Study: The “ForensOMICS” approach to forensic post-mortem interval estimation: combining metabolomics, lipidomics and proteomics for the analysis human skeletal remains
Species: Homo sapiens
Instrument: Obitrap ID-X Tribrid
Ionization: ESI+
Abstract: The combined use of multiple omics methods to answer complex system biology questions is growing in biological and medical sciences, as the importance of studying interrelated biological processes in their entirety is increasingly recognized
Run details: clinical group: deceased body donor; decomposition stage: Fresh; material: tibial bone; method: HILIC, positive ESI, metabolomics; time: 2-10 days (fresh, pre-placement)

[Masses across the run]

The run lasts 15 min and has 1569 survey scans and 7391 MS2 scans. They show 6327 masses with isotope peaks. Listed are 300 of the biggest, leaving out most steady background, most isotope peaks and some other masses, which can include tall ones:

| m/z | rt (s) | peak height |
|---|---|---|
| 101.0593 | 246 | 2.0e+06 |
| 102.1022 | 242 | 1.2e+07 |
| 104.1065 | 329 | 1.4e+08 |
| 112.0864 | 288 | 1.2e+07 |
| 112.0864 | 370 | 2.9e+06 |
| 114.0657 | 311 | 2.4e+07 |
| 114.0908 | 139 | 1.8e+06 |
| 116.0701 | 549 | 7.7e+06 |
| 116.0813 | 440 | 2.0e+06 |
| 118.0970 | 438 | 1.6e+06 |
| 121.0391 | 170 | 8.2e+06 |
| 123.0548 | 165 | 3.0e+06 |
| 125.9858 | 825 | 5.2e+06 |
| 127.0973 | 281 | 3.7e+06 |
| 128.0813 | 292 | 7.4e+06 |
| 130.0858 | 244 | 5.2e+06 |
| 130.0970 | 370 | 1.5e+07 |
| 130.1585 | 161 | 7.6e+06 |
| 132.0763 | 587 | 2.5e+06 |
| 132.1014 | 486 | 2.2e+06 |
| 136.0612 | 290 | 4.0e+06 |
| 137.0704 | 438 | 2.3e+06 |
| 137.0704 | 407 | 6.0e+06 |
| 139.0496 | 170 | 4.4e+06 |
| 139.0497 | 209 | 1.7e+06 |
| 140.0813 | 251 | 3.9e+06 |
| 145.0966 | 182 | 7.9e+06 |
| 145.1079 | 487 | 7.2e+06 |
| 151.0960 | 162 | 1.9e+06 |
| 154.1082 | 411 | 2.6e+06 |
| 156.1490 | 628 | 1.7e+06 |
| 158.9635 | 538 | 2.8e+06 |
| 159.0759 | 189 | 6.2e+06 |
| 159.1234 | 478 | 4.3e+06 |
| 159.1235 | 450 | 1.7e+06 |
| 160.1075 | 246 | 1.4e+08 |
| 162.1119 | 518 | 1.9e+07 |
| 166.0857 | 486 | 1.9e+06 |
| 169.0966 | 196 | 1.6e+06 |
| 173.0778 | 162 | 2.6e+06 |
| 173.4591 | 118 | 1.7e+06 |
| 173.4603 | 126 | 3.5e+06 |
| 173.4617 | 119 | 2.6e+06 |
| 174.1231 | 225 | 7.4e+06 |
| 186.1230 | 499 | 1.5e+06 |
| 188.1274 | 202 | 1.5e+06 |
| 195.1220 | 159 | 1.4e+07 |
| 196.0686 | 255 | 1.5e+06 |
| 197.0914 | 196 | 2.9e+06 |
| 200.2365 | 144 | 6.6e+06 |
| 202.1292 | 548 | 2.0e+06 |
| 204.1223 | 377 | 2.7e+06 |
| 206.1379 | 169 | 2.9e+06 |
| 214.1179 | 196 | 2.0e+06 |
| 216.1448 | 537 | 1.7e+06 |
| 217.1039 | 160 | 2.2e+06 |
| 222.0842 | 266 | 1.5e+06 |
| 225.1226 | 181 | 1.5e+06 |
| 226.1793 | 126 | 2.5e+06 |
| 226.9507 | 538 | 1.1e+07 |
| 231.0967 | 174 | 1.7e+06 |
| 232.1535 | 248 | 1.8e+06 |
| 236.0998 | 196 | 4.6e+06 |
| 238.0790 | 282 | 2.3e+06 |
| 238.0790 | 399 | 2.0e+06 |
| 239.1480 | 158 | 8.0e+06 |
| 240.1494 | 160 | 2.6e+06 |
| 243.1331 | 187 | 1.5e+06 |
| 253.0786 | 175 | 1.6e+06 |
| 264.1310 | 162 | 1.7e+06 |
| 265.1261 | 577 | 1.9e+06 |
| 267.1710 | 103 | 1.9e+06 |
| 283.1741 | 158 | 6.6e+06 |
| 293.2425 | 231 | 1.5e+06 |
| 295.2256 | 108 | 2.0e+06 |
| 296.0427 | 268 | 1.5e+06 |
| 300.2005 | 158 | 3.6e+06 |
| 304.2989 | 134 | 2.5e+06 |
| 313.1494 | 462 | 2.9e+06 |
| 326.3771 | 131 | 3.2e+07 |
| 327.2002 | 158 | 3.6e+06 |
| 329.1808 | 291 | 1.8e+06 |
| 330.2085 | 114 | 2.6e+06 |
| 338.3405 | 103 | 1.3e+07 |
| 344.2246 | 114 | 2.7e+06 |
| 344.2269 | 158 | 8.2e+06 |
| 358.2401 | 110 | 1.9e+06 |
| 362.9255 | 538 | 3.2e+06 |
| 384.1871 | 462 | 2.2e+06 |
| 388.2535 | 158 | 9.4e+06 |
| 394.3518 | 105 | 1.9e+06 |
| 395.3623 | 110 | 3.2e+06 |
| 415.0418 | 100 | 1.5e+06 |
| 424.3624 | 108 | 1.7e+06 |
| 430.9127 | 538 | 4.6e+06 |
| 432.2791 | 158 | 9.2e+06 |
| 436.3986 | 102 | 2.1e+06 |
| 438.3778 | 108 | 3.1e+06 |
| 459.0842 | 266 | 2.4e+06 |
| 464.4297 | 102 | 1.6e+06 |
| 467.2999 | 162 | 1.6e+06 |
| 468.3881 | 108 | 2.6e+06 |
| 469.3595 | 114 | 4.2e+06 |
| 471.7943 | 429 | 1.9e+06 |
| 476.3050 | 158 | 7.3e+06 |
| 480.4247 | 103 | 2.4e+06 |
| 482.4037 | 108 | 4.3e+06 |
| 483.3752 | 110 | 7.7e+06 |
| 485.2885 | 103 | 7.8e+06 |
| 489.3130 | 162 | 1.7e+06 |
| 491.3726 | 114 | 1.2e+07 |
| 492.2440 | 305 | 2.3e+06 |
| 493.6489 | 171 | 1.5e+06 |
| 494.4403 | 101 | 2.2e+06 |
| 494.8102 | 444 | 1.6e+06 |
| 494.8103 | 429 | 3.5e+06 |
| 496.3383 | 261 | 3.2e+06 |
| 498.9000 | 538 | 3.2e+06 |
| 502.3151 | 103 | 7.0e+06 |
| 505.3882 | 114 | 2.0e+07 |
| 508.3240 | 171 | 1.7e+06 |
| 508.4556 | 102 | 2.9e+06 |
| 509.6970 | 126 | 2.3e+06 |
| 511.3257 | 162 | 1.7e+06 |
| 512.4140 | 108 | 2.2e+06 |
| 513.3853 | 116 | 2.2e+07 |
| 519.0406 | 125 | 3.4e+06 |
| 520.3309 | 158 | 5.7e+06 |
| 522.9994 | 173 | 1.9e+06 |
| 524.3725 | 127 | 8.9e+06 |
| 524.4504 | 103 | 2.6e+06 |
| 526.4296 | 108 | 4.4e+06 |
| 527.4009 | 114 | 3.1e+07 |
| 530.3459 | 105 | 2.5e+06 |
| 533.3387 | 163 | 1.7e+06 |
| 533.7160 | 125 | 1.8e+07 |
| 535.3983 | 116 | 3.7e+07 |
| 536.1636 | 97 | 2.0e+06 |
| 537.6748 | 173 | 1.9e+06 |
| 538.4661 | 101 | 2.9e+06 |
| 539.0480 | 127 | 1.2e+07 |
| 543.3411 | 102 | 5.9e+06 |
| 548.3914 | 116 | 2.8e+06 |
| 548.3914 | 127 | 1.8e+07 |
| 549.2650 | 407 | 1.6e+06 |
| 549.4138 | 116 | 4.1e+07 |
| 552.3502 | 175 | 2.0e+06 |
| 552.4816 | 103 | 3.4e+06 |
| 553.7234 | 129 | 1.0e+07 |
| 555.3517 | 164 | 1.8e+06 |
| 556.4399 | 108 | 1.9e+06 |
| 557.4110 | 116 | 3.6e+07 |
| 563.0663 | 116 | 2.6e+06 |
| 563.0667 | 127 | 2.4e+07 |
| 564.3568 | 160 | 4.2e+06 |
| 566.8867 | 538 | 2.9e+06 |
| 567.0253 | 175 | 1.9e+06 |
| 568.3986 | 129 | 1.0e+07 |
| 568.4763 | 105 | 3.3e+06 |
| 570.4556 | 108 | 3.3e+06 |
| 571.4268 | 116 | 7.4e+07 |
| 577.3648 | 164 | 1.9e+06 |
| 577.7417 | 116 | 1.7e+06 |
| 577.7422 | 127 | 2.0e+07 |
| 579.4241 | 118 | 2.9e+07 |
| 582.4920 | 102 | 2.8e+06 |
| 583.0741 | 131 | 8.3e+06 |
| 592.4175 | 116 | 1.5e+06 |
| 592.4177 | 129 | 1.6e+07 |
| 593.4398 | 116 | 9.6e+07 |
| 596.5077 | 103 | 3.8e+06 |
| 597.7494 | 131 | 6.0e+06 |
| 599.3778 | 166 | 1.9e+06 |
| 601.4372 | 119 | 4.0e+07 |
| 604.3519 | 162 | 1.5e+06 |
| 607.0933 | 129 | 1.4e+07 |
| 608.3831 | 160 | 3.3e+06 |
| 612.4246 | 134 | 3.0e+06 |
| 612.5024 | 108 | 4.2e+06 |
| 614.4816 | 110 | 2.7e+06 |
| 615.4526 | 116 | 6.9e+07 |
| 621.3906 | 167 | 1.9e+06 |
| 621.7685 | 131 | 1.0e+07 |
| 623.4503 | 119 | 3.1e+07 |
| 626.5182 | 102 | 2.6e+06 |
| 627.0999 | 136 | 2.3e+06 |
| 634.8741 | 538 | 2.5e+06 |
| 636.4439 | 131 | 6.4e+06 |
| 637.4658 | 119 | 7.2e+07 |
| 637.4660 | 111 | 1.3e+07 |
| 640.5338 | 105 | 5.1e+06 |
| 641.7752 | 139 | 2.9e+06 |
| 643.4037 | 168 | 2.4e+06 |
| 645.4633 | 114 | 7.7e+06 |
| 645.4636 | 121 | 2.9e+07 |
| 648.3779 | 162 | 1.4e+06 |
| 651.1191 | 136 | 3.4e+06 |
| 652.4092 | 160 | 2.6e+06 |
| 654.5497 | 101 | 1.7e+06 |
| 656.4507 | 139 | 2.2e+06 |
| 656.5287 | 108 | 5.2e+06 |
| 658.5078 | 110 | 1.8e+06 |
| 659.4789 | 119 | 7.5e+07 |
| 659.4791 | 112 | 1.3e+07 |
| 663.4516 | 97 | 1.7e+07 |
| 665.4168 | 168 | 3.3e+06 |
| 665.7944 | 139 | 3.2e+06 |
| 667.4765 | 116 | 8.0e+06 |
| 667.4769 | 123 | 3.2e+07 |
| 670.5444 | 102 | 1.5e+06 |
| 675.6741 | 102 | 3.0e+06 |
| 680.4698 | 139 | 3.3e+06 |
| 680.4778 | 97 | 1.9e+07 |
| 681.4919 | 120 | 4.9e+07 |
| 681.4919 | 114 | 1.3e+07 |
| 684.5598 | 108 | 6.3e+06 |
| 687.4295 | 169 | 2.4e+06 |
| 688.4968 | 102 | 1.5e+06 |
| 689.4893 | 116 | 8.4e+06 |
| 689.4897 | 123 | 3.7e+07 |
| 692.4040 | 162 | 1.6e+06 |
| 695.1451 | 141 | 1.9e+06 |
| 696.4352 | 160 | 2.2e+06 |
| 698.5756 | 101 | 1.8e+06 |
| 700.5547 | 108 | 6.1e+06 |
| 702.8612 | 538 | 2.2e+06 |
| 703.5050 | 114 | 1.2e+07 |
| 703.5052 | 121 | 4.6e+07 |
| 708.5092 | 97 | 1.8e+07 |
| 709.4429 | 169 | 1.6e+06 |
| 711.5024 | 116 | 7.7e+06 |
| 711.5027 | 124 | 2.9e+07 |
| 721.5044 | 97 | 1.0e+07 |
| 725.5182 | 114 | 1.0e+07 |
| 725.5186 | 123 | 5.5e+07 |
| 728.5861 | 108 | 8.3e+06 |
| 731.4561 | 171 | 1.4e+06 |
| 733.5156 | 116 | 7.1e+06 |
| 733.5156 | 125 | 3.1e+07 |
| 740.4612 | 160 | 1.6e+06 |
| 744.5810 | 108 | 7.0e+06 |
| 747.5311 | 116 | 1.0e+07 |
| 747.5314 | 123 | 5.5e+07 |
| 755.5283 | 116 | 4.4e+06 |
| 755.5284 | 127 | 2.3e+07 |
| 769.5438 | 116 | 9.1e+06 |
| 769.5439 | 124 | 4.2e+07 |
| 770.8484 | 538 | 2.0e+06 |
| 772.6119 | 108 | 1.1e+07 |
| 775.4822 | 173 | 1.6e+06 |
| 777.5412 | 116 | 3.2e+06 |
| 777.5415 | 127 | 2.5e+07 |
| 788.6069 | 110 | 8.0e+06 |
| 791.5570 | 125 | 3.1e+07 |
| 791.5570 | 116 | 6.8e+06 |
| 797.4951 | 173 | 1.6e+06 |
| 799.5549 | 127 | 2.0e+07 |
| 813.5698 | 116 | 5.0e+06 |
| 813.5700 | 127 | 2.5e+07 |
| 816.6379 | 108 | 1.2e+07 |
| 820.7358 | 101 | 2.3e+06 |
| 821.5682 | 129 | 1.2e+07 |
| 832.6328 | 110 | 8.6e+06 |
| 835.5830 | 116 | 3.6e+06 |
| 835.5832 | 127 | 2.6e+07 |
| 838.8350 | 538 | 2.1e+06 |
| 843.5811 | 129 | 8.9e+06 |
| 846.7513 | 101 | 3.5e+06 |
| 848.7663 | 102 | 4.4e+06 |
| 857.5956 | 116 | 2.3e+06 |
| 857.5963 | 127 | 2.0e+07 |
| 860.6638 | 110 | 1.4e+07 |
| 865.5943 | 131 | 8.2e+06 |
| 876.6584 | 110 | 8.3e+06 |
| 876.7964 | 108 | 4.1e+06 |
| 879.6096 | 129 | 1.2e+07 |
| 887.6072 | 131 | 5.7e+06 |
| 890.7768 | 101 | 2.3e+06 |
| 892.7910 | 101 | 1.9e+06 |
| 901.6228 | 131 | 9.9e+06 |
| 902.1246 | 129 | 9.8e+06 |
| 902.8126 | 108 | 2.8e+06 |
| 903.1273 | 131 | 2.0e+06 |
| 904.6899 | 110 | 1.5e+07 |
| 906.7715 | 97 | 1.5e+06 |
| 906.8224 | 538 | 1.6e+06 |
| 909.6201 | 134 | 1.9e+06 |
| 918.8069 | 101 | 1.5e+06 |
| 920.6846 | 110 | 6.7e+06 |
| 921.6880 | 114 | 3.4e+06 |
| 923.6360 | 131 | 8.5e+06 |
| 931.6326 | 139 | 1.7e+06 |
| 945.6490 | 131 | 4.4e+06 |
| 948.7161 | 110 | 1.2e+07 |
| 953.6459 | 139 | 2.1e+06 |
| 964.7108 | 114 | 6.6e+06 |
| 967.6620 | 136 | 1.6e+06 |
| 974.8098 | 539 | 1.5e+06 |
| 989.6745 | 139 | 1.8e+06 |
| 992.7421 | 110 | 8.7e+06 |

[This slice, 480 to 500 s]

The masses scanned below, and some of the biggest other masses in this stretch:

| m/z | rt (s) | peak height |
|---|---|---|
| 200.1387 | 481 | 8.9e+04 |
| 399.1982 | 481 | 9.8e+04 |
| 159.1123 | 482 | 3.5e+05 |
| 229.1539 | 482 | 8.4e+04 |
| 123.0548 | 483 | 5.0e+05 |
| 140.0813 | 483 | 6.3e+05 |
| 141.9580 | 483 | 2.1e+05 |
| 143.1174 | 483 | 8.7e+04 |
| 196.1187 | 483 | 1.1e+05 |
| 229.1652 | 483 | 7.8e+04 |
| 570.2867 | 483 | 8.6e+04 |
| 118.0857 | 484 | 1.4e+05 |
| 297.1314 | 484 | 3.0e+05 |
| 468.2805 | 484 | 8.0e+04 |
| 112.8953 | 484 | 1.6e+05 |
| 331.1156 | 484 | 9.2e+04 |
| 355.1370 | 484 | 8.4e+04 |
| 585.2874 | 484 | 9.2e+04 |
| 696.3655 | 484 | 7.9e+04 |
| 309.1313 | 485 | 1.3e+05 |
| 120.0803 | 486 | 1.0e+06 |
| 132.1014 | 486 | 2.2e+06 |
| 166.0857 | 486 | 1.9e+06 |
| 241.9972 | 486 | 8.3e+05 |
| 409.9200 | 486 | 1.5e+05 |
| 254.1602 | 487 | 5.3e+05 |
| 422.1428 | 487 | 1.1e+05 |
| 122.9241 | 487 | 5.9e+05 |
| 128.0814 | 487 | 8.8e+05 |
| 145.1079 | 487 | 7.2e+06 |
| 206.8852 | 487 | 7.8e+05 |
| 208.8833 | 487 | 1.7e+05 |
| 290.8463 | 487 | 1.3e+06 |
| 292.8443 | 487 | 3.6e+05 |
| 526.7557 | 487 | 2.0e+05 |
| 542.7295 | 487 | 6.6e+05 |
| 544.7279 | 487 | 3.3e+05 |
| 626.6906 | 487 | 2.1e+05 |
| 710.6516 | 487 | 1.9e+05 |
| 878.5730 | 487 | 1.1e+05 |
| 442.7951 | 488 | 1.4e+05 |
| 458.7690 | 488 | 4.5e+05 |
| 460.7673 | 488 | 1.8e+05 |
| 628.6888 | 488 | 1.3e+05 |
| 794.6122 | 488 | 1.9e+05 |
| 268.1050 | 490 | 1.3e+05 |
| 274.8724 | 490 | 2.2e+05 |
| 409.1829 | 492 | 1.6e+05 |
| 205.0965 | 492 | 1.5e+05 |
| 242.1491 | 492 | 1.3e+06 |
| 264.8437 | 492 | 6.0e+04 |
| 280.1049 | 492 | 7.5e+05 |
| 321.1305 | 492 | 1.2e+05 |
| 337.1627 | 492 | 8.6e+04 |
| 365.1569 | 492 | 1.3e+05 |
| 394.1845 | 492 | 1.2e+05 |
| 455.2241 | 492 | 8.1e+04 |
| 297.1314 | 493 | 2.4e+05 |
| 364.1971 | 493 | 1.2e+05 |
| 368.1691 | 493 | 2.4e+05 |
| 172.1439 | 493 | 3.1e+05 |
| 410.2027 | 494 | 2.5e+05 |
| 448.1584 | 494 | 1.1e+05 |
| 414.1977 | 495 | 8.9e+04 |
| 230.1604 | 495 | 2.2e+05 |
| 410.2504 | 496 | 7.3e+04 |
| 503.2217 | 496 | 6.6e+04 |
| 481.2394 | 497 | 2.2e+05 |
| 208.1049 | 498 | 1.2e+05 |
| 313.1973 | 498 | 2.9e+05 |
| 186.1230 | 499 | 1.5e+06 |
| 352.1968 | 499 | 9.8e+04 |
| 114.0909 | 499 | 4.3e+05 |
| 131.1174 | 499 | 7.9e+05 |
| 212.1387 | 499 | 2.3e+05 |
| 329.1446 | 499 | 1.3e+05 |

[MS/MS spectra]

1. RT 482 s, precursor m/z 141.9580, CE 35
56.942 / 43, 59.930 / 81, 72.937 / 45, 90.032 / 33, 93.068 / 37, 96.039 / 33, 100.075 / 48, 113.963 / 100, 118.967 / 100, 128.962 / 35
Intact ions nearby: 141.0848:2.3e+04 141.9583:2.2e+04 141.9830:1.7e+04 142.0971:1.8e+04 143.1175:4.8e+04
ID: Likely inorganic or metal-containing ion. (p = 0.80) The spectrum may be mixed.

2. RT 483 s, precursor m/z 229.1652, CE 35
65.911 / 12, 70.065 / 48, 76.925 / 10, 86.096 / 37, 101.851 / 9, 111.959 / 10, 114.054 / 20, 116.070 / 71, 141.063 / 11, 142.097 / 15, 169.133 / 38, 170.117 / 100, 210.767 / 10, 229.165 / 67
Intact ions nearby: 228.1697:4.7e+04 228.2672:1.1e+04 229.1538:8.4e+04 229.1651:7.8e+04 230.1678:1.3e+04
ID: Likely formula C10H20N4O2 ([M+H]+, ion C10H21N4O2+). (p = 0.88) The spectrum may be mixed.
Annotated peaks:
  229.165 C10H21N4O2+ precursor
  170.117 C9H16NO2+ (CH5N3 lost)
  169.133 C9H17N2O+ (CH4N2O lost)
  142.097 C6H12N3O+ (C4H9NO lost)
  116.070 C5H10NO2+
  114.054 C5H8NO2+
  86.096 C5H12N+
  70.065 C4H8N+

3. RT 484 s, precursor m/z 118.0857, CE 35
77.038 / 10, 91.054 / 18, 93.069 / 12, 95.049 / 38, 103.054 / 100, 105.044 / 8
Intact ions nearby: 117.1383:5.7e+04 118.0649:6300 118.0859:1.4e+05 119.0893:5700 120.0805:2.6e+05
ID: Composition C5H12NO2+; not identified further. Some main peaks are unassigned, so the spectrum may be mixed.

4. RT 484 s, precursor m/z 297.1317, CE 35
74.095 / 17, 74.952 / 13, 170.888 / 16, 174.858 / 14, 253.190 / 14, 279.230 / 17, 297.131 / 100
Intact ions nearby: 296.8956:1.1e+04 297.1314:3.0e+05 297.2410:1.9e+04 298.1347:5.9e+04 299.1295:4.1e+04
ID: Tentative composition C11H22KN4O3+. This ion alone may not settle the call.

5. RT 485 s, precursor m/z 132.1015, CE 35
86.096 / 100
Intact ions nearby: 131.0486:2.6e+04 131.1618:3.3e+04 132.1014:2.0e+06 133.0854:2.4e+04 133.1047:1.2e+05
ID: Likely formula C6H13NO2 ([M+H]+, ion C6H14NO2+). (p = 0.73). Likely class: Carboxylic acids and derivatives. A better scan would help confirm this.
Annotated peaks:
  86.096 C5H12N+ (CH2O2 lost)
Ranked candidates for C6H13NO2 [M+H]+:
  0.27 Leucine, CC(C)CC(N)C(=O)O
  0.06 Isoleucine, CCC(C)C(N)C(=O)O
  0.04 1-[ethyl(methyl)amino]ethyl formate, CCN(C)C(C)OC=O
  0.63 other

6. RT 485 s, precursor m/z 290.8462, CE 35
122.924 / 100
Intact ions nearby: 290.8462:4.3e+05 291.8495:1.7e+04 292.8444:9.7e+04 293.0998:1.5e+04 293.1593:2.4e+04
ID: Likely inorganic or metal-containing ion. (p = 0.65)

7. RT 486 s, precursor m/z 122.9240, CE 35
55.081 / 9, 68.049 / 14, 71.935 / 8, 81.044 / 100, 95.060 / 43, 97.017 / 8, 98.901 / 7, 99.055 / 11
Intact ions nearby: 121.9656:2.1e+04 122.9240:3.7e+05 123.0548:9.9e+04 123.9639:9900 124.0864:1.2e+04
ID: No annotation.

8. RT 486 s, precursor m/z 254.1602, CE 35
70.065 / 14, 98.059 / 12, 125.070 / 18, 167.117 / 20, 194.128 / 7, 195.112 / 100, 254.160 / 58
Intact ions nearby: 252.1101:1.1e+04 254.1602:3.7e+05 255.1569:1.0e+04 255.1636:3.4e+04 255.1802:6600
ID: [M+H]+ of C11H19N5O2; a weak lead is Verpacamide A, NC(N)=NCCCC1NC(=O)C2CCCN2C1=O or something close to it. (p = 0.59). Likely class: Carboxylic acids and derivatives.
Annotated peaks:
  254.160 C11H20N5O2+ precursor
  195.112 C10H15N2O2+ (CH5N3 lost)
  194.128 C10H16N3O+ (CH4N2O lost)
  167.117 C9H15N2O+ (C2H5N3O lost)
  125.070 C6H9N2O+
  98.059 C5H8NO+
  70.065 C4H8N+

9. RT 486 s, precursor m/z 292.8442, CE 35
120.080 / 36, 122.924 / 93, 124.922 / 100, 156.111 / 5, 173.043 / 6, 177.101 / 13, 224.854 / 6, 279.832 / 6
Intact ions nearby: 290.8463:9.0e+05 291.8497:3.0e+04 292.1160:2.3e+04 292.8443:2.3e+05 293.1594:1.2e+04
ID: Likely inorganic or metal-containing ion. (p = 0.80)

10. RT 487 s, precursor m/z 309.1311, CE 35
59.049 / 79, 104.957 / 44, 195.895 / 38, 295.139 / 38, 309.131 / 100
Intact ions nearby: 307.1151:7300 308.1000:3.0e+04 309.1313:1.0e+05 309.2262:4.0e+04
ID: Tentative composition C12H22KN4O3+. This ion alone may not settle the call.

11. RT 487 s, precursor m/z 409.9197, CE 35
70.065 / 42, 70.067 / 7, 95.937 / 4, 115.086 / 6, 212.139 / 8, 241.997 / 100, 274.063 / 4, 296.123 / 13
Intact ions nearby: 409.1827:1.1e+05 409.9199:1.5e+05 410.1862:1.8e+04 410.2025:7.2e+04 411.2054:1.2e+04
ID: No annotation.

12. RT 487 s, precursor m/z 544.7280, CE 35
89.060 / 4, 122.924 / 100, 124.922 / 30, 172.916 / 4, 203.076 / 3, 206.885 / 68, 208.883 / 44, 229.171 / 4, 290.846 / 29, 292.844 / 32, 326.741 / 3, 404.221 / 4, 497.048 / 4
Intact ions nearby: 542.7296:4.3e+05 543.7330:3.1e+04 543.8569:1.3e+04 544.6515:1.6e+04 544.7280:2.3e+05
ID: Likely inorganic or metal-containing ion. (p = 0.80)

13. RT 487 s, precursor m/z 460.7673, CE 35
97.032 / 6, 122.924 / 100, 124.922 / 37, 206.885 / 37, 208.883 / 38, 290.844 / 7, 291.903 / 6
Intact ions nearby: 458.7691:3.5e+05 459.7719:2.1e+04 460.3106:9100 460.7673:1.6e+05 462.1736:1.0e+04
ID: Likely inorganic or metal-containing ion. (p = 0.80)

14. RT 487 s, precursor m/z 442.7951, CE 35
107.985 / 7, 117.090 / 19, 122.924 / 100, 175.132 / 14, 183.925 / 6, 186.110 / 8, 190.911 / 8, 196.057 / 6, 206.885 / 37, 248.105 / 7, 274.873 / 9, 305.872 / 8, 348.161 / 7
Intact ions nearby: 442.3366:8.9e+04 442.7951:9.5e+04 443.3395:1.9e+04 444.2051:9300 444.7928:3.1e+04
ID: Likely inorganic or metal-containing ion. A better scan would help confirm this. (p = 0.78) The spectrum may be mixed.

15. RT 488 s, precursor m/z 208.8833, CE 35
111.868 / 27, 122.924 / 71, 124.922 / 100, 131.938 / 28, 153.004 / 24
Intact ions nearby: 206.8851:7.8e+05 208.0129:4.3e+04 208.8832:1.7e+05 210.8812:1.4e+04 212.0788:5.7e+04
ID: Likely inorganic or metal-containing ion. (p = 0.65)

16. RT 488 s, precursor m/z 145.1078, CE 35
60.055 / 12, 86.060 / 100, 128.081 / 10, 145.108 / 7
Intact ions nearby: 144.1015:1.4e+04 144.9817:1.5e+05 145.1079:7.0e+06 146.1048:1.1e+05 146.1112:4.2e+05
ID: Likely 4-guanidinobutanamide, NC(=O)CCCN=C(N)N (C5H12N4O, [M+H]+). (p = 0.82).
Annotated peaks:
  145.108 C5H13N4O+ precursor
  128.081 C5H10N3O+ (NH3 lost)
  86.060 C4H8NO+ from *CCCC(N)=O
Ranked candidates for C5H12N4O [M+H]+:
  0.82 4-guanidinobutanamide, NC(=O)CCCN=C(N)N
  0.18 other

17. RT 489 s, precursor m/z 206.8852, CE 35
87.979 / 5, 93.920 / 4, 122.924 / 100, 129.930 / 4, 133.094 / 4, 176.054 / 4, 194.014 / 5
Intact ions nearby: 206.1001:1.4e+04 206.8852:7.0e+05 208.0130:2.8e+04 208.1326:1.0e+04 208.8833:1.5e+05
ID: Likely inorganic or metal-containing ion. (p = 0.65)

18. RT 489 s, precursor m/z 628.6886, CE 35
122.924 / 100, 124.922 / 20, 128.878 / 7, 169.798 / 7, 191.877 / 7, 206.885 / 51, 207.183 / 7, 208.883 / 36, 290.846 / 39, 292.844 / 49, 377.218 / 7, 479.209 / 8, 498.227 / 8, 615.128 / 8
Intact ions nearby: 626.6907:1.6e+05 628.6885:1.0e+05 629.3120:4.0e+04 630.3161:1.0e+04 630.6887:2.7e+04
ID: Likely inorganic or metal-containing ion. (p = 0.80)

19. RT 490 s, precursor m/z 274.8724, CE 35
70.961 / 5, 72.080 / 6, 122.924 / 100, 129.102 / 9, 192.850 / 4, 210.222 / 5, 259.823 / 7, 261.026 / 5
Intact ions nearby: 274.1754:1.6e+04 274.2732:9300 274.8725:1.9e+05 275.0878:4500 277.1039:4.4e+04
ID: No annotation.

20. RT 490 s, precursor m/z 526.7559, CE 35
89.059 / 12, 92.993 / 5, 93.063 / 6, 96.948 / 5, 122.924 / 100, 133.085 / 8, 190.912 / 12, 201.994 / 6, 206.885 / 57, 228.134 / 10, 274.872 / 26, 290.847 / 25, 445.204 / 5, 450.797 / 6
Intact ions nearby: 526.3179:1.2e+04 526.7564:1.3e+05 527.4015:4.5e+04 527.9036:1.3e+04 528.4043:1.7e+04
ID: Likely inorganic or metal-containing ion. (p = 0.80)

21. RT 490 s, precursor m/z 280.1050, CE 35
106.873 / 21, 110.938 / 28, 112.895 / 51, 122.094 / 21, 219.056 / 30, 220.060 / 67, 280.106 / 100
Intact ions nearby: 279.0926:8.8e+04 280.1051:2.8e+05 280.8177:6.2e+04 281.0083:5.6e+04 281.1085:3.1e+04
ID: Composition C11H19KN3O3+; not identified further. This ion alone may not settle the call.

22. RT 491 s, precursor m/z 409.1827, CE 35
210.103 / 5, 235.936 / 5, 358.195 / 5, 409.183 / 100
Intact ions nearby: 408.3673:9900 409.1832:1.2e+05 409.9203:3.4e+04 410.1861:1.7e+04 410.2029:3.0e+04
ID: Tentative composition C17H30KN4O5+. This ion alone may not settle the call.

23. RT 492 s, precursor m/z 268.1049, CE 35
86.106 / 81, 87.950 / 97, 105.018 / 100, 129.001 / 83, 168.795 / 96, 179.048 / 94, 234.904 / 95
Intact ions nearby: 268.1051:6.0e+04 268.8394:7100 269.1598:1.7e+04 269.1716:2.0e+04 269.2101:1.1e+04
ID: Tentative composition C10H19KN3O3+. This ion alone may not settle the call. Some main peaks are unassigned, so the spectrum may be mixed.

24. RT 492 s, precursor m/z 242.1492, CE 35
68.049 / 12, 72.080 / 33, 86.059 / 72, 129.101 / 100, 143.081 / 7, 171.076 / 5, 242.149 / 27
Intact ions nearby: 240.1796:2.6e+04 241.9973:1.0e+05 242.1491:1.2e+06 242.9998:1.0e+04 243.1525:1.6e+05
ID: [M+H]+ of C11H19N3O3; probably O=C(NCC(=O)N1CCCC1)C1CC(O)CN1 or a near isomer. (p = 0.77). Likely class: Carboxylic acids and derivatives.
Annotated peaks:
  242.149 C11H20N3O3+ precursor
  171.076 C7H11N2O3+ (C4H9N lost)
  143.081 C6H11N2O2+ (C5H9NO lost)
  129.101 C6H13N2O+
  86.059 C4H8NO+
  72.080 C4H10N+
  68.049 C4H6N+

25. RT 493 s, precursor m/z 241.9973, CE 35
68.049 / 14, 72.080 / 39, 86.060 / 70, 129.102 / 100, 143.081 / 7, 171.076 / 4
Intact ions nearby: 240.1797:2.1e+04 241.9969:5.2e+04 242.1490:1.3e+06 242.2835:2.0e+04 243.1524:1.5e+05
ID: Not annotated. The spectrum may be mixed.

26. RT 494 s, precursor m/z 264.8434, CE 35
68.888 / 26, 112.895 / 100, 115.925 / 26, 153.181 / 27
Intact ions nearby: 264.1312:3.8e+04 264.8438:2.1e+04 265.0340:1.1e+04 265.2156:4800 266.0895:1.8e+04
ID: Likely inorganic or metal-containing ion. (p = 0.65) The spectrum may be mixed.

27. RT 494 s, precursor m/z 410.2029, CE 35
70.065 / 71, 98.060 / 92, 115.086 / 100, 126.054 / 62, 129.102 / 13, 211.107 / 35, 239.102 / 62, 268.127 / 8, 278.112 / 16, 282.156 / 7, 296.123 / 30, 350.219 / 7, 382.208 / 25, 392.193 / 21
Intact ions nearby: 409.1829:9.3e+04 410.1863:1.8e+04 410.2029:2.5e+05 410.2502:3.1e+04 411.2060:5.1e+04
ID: Tentative composition C18H28N5O6+. (p = 0.61).
Annotated peaks:
  296.123 C13H18N3O5+
  278.112 C13H16N3O4+
  268.127 C12H18N3O4+
  239.102 C11H15N2O4+
  211.107 C10H15N2O3+
  129.102 C6H13N2O+
  126.054 C6H8NO2+
  115.086 C5H11N2O+
  98.060 C5H8NO+
  70.065 C4H8N+
Ranked candidates for C18H27N5O6 [M+H]+:
  0.14 NC(=O)C1CCCN1C(=O)CNC(=O)C1CC(O)CN1C(=O)C1CCCN1C=O (in silico)
  0.86 other

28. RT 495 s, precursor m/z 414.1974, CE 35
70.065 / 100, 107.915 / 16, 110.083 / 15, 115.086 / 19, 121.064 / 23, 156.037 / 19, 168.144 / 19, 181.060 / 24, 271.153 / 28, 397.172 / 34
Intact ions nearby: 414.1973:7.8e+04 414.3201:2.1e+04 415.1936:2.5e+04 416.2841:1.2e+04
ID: No annotation.

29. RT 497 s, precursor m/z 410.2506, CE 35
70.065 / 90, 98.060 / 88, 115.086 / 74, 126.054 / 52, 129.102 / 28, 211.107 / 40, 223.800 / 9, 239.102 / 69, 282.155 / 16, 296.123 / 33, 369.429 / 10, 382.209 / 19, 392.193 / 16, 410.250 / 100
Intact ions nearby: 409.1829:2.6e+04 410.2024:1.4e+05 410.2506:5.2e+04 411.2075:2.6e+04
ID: Unknown. The spectrum may be mixed.

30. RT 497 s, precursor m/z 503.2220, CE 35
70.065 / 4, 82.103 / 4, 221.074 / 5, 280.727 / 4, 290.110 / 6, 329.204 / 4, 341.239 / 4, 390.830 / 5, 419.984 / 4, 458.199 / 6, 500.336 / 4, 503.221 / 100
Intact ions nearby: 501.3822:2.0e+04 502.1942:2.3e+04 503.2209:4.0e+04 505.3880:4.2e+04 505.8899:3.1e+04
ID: Likely formula C21H32N6O7 ([M+Na]+, ion C21H32N6NaO7+). This ion alone may not settle the call. (p = 0.75).
Annotated peaks:
  503.221 C21H32N6NaO7+ precursor
  458.199 C20H29N5NaO6+ (CH3NO lost)
  341.239 C17H30N6Na+
  70.065 C4H8N+

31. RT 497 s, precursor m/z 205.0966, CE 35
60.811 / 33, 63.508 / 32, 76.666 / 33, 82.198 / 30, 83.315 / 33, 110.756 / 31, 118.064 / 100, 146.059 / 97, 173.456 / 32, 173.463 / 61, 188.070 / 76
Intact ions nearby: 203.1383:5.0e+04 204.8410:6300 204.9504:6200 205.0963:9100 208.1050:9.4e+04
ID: Likely Tryptophan, NC(Cc1c[nH]c2ccccc12)C(=O)O (C11H12N2O2, [M+H]+). Some main peaks are unassigned, so the spectrum may be mixed. The spectrum may be mixed.

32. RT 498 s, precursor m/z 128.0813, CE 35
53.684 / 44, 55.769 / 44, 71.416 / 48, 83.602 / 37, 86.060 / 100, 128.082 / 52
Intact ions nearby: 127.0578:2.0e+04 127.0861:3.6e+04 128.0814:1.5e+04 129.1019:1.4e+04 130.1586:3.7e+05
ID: Composition C5H10N3O+; not identified further. A better scan would help confirm this. Some main peaks are unassigned, so the spectrum may be mixed.

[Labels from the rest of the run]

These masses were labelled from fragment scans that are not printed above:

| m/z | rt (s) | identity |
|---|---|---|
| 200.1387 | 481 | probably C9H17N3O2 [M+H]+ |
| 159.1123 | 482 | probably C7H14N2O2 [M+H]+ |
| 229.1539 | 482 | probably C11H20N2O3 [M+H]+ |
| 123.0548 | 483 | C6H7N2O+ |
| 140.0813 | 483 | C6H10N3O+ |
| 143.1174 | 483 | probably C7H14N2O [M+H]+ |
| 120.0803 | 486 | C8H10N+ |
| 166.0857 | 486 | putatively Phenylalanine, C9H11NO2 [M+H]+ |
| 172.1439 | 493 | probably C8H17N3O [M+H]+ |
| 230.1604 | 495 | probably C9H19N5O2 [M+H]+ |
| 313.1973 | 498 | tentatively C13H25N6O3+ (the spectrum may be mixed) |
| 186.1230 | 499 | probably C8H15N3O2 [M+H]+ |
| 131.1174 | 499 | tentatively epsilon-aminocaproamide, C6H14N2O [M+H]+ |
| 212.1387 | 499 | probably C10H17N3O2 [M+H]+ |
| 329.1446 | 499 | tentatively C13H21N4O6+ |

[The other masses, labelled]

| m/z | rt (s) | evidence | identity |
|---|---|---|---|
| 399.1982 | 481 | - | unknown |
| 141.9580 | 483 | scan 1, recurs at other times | probably an inorganic or metal-containing ion (perhaps background, or a peak's tail) |
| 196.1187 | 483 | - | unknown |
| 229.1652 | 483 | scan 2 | probably C10H20N4O2 [M+H]+ (the spectrum may be mixed) |
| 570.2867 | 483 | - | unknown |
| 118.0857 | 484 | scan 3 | probably C5H12NO2+ (the spectrum may be mixed) |
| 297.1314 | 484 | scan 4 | tentatively C11H22KN4O3+ |
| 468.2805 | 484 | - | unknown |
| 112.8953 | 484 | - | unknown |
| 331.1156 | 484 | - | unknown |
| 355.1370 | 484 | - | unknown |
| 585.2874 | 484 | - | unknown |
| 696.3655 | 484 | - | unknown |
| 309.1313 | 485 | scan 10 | tentatively C12H22KN4O3+ |
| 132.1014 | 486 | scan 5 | probably C6H13NO2 [M+H]+ |
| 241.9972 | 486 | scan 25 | unknown |
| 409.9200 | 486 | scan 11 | unknown |
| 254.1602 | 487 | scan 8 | tentatively Verpacamide A or an isomer, C11H19N5O2 [M+H]+ |
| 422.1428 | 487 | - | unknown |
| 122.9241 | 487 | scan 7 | unknown |
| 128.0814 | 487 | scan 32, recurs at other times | probably C5H10N3O+ (the spectrum may be mixed) (perhaps background, or a peak's tail) |
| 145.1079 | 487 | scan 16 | likely 4-guanidinobutanamide, C5H12N4O [M+H]+ |
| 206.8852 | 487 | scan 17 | probably an inorganic or metal-containing ion |
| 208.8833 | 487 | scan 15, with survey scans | probably an isotope peak of 206.8852 |
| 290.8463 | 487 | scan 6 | probably an inorganic or metal-containing ion |
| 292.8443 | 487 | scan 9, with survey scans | probably an isotope peak of 290.8463 |
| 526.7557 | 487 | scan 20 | probably an inorganic or metal-containing ion |
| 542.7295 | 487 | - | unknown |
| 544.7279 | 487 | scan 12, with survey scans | probably an isotope peak of 542.7295 |
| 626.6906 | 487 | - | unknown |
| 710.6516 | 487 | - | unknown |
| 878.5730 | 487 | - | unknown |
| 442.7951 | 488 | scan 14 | probably an inorganic or metal-containing ion |
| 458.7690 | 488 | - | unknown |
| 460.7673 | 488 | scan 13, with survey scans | probably an isotope peak of 458.7690 |
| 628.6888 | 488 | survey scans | probably an isotope peak of 626.6906 |
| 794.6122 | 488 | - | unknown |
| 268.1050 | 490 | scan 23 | tentatively C10H19KN3O3+ (the spectrum may be mixed) |
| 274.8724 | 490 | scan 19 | unknown |
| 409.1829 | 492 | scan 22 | tentatively C17H30KN4O5+ |
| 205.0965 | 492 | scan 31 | likely Tryptophan, C11H12N2O2 [M+H]+ (the spectrum may be mixed) |
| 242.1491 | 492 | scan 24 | likely O=C(NCC(=O)N1CCCC1)C1CC(O)CN1 or an isomer, C11H19N3O3 [M+H]+ |
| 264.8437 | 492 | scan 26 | probably an inorganic or metal-containing ion |
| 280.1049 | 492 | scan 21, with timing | probably [M+K]+ of the molecule that gives 242.1491 (likely O=C(NCC(=O)N1CCCC1)C1CC(O)CN1 or an isomer) |
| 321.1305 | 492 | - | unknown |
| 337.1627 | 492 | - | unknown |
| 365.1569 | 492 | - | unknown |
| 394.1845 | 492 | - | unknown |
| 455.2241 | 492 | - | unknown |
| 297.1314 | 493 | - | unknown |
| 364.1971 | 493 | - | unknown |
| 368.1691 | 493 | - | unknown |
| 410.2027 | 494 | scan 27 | tentatively C18H28N5O6+ |
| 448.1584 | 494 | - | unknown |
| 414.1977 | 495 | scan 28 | unknown |
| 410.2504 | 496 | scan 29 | unknown |
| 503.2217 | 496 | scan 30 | probably C21H32N6O7 [M+Na]+ |
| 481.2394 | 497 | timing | probably [M+H]+ of the molecule that gives 503.2217 (C21H32N6O7) |
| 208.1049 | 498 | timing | probably [M+Na]+ of the molecule that gives 186.1230 (C8H15N3O2) |
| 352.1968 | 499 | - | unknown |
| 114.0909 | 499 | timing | probably [M+H-NH3]+ of the molecule that gives 131.1174 (tentatively epsilon-aminocaproamide) |

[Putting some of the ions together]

- At 492 s, 2 masses probably come from one molecule, likely O=C(NCC(=O)N1CCCC1)C1CC(O)CN1 or an isomer (C11H19N3O3): 242.1491 [M+H]+ and 280.1049 [M+K]+.
- At 496 s, 2 masses probably come from one molecule, C21H32N6O7: 503.2217 [M+Na]+ and 481.2394 [M+H]+.
- At 499 s, 2 masses probably come from one molecule, C8H15N3O2: 186.1230 [M+H]+ and 208.1049 [M+Na]+.
- At 499 s, 2 masses probably come from one molecule, tentatively epsilon-aminocaproamide (C6H14N2O): 131.1174 [M+H]+ and 114.0909 [M+H-NH3]+.